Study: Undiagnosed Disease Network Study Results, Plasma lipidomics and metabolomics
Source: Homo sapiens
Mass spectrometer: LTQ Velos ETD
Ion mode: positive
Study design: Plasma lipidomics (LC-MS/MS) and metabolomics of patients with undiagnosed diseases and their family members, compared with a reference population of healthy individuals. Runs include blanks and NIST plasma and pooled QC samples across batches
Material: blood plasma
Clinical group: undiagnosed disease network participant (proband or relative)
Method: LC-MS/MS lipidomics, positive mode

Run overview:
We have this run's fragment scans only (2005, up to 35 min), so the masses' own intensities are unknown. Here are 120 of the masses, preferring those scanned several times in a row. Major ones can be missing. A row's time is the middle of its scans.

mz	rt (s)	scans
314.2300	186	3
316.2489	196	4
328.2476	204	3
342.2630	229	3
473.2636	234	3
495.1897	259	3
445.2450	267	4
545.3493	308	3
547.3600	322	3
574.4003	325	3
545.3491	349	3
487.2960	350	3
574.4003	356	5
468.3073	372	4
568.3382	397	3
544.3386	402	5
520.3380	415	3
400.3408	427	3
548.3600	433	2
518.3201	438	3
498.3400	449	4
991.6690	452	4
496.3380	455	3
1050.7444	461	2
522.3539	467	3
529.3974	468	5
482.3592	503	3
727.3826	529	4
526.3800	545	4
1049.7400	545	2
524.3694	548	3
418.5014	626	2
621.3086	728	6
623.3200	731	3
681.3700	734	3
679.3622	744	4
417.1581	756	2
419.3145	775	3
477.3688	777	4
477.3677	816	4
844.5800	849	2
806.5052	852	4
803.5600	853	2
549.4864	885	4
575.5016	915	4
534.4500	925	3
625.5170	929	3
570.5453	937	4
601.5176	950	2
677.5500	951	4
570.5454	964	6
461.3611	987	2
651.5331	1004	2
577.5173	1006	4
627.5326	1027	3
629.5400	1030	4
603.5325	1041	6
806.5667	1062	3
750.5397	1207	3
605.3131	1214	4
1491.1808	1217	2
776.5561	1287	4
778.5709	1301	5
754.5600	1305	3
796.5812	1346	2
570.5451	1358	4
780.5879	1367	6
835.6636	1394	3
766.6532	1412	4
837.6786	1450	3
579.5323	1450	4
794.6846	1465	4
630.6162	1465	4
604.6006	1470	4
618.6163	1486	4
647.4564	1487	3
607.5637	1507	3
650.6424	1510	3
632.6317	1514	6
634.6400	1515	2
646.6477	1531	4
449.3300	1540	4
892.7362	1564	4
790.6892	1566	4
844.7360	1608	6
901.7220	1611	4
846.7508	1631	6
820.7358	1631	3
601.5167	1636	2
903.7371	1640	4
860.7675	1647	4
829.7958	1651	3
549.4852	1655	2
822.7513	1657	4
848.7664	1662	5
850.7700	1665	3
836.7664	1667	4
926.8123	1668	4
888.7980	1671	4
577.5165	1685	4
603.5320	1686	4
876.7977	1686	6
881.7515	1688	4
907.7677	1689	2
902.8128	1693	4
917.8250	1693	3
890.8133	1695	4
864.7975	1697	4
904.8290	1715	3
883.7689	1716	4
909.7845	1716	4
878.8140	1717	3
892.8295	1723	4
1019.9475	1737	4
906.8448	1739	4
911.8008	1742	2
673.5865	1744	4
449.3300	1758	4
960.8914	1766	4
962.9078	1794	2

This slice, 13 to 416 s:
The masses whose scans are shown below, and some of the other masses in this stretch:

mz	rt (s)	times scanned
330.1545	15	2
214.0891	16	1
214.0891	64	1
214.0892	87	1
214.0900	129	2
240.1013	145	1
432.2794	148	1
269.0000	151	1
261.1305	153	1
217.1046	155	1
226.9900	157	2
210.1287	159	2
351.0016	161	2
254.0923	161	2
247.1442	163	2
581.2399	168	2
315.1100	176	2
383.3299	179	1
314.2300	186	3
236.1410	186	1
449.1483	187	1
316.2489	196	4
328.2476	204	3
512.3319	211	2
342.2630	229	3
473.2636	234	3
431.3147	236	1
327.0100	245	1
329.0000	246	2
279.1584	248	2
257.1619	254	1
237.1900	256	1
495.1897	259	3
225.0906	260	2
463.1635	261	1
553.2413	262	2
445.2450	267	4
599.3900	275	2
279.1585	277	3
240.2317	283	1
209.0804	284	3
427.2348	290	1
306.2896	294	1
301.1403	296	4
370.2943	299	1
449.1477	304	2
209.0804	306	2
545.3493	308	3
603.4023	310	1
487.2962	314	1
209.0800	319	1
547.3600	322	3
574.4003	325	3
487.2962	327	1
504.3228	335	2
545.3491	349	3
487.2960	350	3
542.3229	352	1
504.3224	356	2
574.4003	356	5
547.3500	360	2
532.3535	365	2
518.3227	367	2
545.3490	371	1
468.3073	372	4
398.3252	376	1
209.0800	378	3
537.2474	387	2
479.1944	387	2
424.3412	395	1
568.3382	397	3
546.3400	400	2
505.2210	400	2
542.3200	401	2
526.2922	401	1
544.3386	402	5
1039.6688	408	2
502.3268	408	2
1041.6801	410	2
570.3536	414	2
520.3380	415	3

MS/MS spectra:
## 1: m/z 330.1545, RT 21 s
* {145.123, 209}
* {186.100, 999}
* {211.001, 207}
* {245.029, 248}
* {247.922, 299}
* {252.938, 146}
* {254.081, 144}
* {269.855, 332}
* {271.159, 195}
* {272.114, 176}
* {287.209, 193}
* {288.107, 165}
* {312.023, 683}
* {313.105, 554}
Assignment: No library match. No formula scored well. Losses from the precursor: C3H6 to 288.107. By mass alone: 145.123 C8H17O2+.

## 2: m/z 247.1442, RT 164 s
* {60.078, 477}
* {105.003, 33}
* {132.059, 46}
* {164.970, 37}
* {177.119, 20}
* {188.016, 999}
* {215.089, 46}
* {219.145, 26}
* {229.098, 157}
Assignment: Tentative composition C14H19N2O2+. A better scan would help confirm this. Much of the strong signal is not assigned to this ion.

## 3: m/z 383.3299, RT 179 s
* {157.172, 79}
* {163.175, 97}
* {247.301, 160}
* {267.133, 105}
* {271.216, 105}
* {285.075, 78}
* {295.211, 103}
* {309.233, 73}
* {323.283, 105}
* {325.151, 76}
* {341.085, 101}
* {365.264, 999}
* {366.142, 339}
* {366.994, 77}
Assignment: Tentative composition C27H43O+. A better scan would help confirm this.

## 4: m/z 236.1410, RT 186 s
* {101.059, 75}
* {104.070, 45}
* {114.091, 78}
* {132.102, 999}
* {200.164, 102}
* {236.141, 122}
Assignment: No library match. No formula scored well. Losses from the precursor: HCl to 200.164. By mass alone: 132.102 C6H14NO2+, 114.091 C6H12NO+, 101.059 C5H9O2+.

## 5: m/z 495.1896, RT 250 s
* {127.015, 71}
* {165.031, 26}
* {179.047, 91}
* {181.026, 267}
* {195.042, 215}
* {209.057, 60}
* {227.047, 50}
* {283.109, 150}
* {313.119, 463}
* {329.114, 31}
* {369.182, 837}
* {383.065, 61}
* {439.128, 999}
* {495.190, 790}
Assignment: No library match. Tentative formulas, best first: C21H37O9P2+ 0.80. The first would be C21H36O9P2 as [M+H]+. If C21H37O9P2+: fragment formulas: 439.128 C17H29O9P2+, 383.065 C13H21O9P2+, 369.182 C19H30O5P+, 313.119 C15H22O5P+, 283.109 C14H20O4P+, 227.047 C10H12O4P+, 209.057 C7H14O5P+, 195.042 C6H12O5P+, 181.026 C5H10O5P+, 179.047 C6H12O4P+, 127.015 C2H8O4P+. Losses from the precursor: C4H8 to 439.128.

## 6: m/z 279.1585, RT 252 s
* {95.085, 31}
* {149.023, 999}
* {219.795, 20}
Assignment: Ion C16H23O4+, likely [M+H]+ of C16H22O4; structure open. (p = 0.88). Likely class: Benzene and substituted derivatives.
Peaks: 149.023 C8H5O3+
Chance of each structure for C16H22O4 [M+H]+: Dibutyl phthalate, CCCCOC(=O)c1ccccc1C(=O)OCCCC: 0.32 | Octyl hydrogen phthalate, CCCCCCCCOC(=O)c1ccccc1C(=O)O: 0.07 | Diisobutyl phthalate, CC(C)COC(=O)c1ccccc1C(=O)OCC(C)C: 0.06 | none of these: 0.55

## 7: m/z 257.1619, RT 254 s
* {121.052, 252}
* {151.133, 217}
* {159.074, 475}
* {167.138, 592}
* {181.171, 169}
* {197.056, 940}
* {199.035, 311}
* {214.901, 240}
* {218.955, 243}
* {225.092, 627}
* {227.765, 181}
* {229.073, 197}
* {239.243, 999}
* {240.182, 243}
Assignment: Tentative composition C14H22N2NaO+. This ion alone may not settle the call.

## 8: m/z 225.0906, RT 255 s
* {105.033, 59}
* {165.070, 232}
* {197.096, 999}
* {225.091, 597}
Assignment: [M+H-H2O]+ of C15H14O3; best candidate, uncertain: methyl 2-hydroxy-2,2-diphenylacetate, COC(=O)C(O)(c1ccccc1)c1ccccc1. (p = 0.69).
Peaks: 225.091 precursor | 197.096 C14H13O+ (CO lost) | 165.070 C13H9+ (C2H4O2 lost) | 105.033 C7H5O+
Chance of each structure for C15H14O3 [M+H-H2O]+: methyl 2-hydroxy-2,2-diphenylacetate, COC(=O)C(O)(c1ccccc1)c1ccccc1: 0.69 | none of these: 0.31

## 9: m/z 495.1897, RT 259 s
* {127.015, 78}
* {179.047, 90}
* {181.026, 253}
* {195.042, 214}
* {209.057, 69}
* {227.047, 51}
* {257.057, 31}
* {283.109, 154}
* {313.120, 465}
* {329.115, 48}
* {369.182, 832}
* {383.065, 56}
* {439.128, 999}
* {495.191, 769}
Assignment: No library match. Tentative formulas, best first: C21H37O9P2+ 0.79. The first would be C21H36O9P2 as [M+H]+. If C21H37O9P2+: assigned ions: 439.128 C17H29O9P2+, 383.065 C13H21O9P2+, 369.182 C19H30O5P+, 329.115 C15H22O6P+, 313.120 C15H22O5P+, 283.109 C14H20O4P+, 227.047 C10H12O4P+, 209.057 C7H14O5P+, 195.042 C6H12O5P+, 181.026 C5H10O5P+, 179.047 C6H12O4P+, 127.015 C2H8O4P+. Losses from the precursor: C4H8 to 439.128.

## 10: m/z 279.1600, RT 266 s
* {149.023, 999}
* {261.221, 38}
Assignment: Tentative composition C16H23O4+. (p = 0.63).
Peaks: 149.023 C8H5O3+
Chance of each structure for C16H22O4 [M+H]+: Dibutyl phthalate, CCCCOC(=O)c1ccccc1C(=O)OCCCC: 0.05 | Diisobutyl phthalate, CC(C)COC(=O)c1ccccc1C(=O)OCC(C)C: 0.04 | Octyl hydrogen phthalate, CCCCCCCCOC(=O)c1ccccc1C(=O)O: 0.03 | none of these: 0.88

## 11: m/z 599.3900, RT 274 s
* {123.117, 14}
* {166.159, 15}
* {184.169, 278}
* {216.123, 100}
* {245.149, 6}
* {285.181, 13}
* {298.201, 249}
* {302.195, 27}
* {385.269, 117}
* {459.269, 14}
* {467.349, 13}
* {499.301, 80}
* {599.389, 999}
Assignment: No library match. Tentative formulas, best first: C31H55N2O9+ 0.11. By mass alone: 166.159 C11H20N+, 123.117 C9H15+.

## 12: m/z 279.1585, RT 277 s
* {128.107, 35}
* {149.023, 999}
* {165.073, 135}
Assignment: Ion C16H23O4+, likely [M+H]+ of C16H22O4; structure open. (p = 0.77). Likely class: Benzene and substituted derivatives.
Peaks: 149.023 C8H5O3+

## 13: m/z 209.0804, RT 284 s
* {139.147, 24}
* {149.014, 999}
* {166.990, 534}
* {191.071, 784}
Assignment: Tentative composition C11H13O4+. Much of the strong signal is not assigned to this ion.

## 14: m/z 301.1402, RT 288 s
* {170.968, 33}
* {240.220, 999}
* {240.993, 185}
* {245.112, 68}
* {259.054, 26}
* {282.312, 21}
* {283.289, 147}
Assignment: The ion is C16H22NaO4+. This ion alone may not settle the call.

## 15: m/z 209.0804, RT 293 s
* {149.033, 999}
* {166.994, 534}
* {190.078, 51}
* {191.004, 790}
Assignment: Tentative composition C11H13O4+. A better scan would help confirm this. Much of the strong signal is not assigned to this ion.

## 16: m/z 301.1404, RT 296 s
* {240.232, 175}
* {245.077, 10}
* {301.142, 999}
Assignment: The ion is C16H22NaO4+. This ion alone may not settle the call.

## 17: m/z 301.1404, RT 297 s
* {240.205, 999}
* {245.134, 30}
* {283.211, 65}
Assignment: The ion is C16H22NaO4+. This ion alone may not settle the call.

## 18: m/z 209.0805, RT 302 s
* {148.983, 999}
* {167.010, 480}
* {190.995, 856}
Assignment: Tentative composition C11H13O4+. A better scan would help confirm this. Much of the strong signal is not assigned to this ion.

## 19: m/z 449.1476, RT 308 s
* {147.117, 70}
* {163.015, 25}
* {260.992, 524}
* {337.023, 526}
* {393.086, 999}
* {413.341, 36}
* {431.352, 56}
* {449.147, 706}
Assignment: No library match. Tentative formulas, best first: C19H31O8P2+ 0.33; C24H27NaO5P+ 0.17. Losses from the precursor: C4H8 to 393.086. By mass alone: 147.117 C11H15+.

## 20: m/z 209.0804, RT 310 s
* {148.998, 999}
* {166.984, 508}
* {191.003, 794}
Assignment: Tentative composition C11H13O4+. Much of the strong signal is not assigned to this ion.

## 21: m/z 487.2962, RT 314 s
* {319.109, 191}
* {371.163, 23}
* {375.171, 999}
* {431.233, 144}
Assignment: [M+H]+ of C29H43O4P; best candidate, uncertain: CC(C)(C)c1cc2c(c(C(C)(C)C)c1)OP(=O)(O)Oc1c(cc(C(C)(C)C)cc1C(C)(C)C)C2. (p = 0.52). Likely class: Organic phosphoric acids and derivatives.
Peaks: 431.233 C25H36O4P+ (C4H8 lost) | 375.171 C21H28O4P+ | 319.109 C17H20O4P+
Chance of each structure for C29H43O4P [M+H]+: CC(C)(C)c1cc2c(c(C(C)(C)C)c1)OP(=O)(O)Oc1c(cc(C(C)(C)C)cc1C(C)(C)C)C2: 0.52 | none of these: 0.48

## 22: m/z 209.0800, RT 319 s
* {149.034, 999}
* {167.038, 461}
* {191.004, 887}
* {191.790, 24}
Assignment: Tentative composition C11H13O4+. A better scan would help confirm this. Much of the strong signal is not assigned to this ion.

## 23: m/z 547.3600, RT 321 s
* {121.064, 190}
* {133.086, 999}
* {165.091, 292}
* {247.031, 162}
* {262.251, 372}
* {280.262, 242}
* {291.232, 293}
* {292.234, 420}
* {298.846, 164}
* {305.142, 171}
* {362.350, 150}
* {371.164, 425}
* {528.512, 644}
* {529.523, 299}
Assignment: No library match. No formula scored well. By mass alone: 165.091 C10H13O2+, 133.086 C6H13O3+. Commonly read as 133.086 (polyethylene glycol unit), though other structures fit.

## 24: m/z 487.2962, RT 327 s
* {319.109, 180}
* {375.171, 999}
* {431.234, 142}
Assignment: [M+H]+ of C29H43O4P; best candidate, uncertain: CC(C)(C)c1cc2c(c(C(C)(C)C)c1)OP(=O)(O)Oc1c(cc(C(C)(C)C)cc1C(C)(C)C)C2. (p = 0.54). Likely class: Organic phosphoric acids and derivatives.
Peaks: 431.234 C25H36O4P+ (C4H8 lost) | 375.171 C21H28O4P+ | 319.109 C17H20O4P+
Chance of each structure for C29H43O4P [M+H]+: CC(C)(C)c1cc2c(c(C(C)(C)C)c1)OP(=O)(O)Oc1c(cc(C(C)(C)C)cc1C(C)(C)C)C2: 0.54 | CC(C)(C)c1ccc2c(C(C)(C)C)c1Cc1c(C(C)(C)C)ccc(c1C(C)(C)C)OP(=O)(O)O2: 0.04 | COP1(=O)Oc2c(cc(C(C)(C)C)cc2C(C)(C)C)-c2cc(C(C)(C)C)cc(C(C)(C)C)c2O1: 0.04 | CC(C)(C)c1cc2c(c(C(C)(C)C)c1)Cc1c(cc(C(C)(C)C)cc1C(C)(C)C)OP(=O)(O)O2: 0.04 | none of these: 0.34

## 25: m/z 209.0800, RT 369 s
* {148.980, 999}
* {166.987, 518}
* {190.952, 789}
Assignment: Tentative composition C11H13O4+. A better scan would help confirm this. Much of the strong signal is not assigned to this ion.

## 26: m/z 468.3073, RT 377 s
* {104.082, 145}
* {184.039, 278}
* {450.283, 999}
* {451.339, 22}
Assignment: Tentative composition C22H47NO7P+. Much of the strong signal is not assigned to this ion.

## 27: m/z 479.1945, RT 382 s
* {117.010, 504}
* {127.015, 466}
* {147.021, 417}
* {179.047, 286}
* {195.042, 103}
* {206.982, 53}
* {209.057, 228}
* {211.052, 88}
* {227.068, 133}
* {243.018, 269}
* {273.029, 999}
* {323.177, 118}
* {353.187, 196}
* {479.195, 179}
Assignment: Ion C21H37O8P2+, likely [M+H]+ of C21H36O8P2; structure open. (p = 0.81).
Peaks: 479.195 precursor | 353.187 C19H30O4P+ | 323.177 C18H28O3P+ | 273.029 C7H15O7P2+ | 243.018 C6H13O6P2+ | 211.052 C10H12O3P+ | 209.057 C7H14O5P+ | 206.982 C2H9O7P2+ | 195.042 C6H12O5P+ | 179.047 C6H12O4P+ | 147.021 C5H8O3P+ | 127.015 C2H8O4P+
Chance of each structure for C21H36O8P2 [M+H]+: COP(=O)(OC)OCC1(CO)COP(Oc2ccc(C(C)(C)C)cc2C(C)(C)C)OC1 (in silico): 0.13 | none of these: 0.87

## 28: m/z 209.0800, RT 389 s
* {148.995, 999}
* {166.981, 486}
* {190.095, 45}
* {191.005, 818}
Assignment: Tentative composition C11H13O4+. Much of the strong signal is not assigned to this ion.

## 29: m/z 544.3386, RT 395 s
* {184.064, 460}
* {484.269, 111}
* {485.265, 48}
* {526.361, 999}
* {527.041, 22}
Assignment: The ion is C28H51NO7P+. A better scan would help confirm this. Much of the strong signal is not assigned to this ion.

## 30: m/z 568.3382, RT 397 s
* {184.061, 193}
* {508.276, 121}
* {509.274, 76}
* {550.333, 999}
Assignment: The ion is C30H51NO7P+. A better scan would help confirm this.

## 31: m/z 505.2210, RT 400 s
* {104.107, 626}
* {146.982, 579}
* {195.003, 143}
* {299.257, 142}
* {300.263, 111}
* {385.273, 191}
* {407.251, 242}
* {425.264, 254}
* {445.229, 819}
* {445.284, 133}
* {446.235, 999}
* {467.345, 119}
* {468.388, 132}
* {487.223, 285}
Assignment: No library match. No formula scored well. Losses from the precursor: SO3 to 425.264. By mass alone: 104.107 C5H14NO+. Commonly read as 104.107 (choline), though other structures fit.

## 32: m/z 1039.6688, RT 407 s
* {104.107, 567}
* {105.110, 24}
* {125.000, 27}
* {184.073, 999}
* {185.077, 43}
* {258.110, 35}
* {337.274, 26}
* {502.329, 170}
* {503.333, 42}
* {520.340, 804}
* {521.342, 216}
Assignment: Tentative composition C52H101N2O14P2+. (p = 0.84). Likely class: Glycerophospholipids.
Peaks: 184.073 C5H15NO4P+ | 104.107 C5H14NO+

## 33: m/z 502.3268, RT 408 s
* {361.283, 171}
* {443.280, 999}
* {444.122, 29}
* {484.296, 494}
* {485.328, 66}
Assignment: Likely the lipid LPC O-18:4 (C26H48NO6P, [M+H]+). A better scan would help confirm this. (p = 0.81).
Peaks: 484.296 C26H45O6P+• | 443.280 C23H42NO5P+•

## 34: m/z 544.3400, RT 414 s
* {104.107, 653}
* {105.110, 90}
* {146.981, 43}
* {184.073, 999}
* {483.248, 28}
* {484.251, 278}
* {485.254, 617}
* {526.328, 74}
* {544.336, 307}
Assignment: Likely the lipid LPC 20:4 (C28H50NO7P, [M+H]+). (p = 0.75).
Peaks: 544.336 precursor | 526.328 C28H49NO6P+ (H2O lost) | 184.073 C5H15NO4P+ | 104.107 C5H14NO+

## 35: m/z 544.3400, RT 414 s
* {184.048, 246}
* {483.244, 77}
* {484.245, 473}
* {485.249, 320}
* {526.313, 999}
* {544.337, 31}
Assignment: Tentative composition C28H51NO7P+. A better scan would help confirm this. Much of the strong signal is not assigned to this ion.

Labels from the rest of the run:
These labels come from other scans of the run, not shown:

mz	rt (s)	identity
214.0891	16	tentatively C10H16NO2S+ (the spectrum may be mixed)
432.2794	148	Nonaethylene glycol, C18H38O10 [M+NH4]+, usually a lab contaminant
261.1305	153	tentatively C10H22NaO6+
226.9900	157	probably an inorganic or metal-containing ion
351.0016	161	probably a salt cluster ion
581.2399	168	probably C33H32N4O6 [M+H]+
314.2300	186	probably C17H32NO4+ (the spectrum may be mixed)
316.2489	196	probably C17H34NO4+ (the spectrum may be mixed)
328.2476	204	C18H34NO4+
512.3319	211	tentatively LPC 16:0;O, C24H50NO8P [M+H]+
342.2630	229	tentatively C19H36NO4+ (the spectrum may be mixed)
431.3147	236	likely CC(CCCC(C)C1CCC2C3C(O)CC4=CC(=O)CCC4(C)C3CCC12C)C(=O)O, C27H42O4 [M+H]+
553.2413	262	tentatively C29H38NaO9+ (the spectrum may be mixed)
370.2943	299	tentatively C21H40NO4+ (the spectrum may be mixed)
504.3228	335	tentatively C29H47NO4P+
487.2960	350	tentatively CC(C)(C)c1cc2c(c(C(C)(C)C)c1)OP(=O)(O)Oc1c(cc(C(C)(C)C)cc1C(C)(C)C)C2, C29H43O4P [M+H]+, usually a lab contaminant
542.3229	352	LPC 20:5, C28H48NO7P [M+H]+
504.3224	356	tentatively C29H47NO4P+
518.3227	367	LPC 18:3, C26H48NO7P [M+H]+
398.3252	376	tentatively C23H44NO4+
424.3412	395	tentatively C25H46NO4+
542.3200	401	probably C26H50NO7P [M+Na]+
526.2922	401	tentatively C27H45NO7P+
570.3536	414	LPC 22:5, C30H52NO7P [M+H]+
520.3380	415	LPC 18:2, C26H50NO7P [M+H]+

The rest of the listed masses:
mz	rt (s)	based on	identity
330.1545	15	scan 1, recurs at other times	unknown (perhaps background, or a peak's tail)
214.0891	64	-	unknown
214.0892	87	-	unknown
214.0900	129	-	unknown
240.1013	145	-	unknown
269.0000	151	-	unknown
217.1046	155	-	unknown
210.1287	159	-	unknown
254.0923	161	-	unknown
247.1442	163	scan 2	tentatively C14H19N2O2+ (the spectrum may be mixed)
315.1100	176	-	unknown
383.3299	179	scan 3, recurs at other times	tentatively C27H43O+ (perhaps background, or a peak's tail)
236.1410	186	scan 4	unknown
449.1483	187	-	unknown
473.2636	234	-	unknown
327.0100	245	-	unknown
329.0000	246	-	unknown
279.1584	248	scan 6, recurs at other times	probably C16H22O4 [M+H]+ (perhaps background, or a peak's tail)
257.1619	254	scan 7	tentatively C14H22N2NaO+
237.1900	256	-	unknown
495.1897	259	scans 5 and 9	unknown
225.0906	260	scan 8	tentatively methyl 2-hydroxy-2,2-diphenylacetate, C15H14O3 [M+H-H2O]+
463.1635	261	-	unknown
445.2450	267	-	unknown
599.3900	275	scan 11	unknown
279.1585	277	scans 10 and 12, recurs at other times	probably C16H22O4 [M+H]+ (perhaps background, or a peak's tail)
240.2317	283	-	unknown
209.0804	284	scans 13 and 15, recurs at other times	tentatively C11H13O4+ (the spectrum may be mixed) (perhaps background, or a peak's tail)
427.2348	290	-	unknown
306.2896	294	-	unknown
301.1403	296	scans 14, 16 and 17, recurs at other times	probably C16H22NaO4+ (perhaps background, or a peak's tail)
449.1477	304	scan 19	unknown
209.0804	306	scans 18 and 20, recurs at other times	tentatively C11H13O4+ (the spectrum may be mixed) (perhaps background, or a peak's tail)
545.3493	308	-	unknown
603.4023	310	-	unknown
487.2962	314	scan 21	tentatively CC(C)(C)c1cc2c(c(C(C)(C)C)c1)OP(=O)(O)Oc1c(cc(C(C)(C)C)cc1C(C)(C)C)C2, C29H43O4P [M+H]+, usually a lab contaminant
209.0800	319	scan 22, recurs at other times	tentatively C11H13O4+ (the spectrum may be mixed) (perhaps background, or a peak's tail)
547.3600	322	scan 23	unknown
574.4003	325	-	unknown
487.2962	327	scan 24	tentatively CC(C)(C)c1cc2c(c(C(C)(C)C)c1)OP(=O)(O)Oc1c(cc(C(C)(C)C)cc1C(C)(C)C)C2, C29H43O4P [M+H]+, usually a lab contaminant
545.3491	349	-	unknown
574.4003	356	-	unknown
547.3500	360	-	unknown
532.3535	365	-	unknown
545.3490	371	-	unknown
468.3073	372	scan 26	tentatively C22H47NO7P+ (the spectrum may be mixed)
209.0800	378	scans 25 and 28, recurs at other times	tentatively C11H13O4+ (the spectrum may be mixed) (perhaps background, or a peak's tail)
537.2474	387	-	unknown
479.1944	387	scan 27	probably C21H36O8P2 [M+H]+
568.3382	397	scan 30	probably C30H51NO7P+
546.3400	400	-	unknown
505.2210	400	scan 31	unknown
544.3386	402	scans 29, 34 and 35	likely LPC 20:4, C28H50NO7P [M+H]+
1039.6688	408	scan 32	tentatively C52H101N2O14P2+
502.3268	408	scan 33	likely LPC O-18:4, C26H48NO6P [M+H]+
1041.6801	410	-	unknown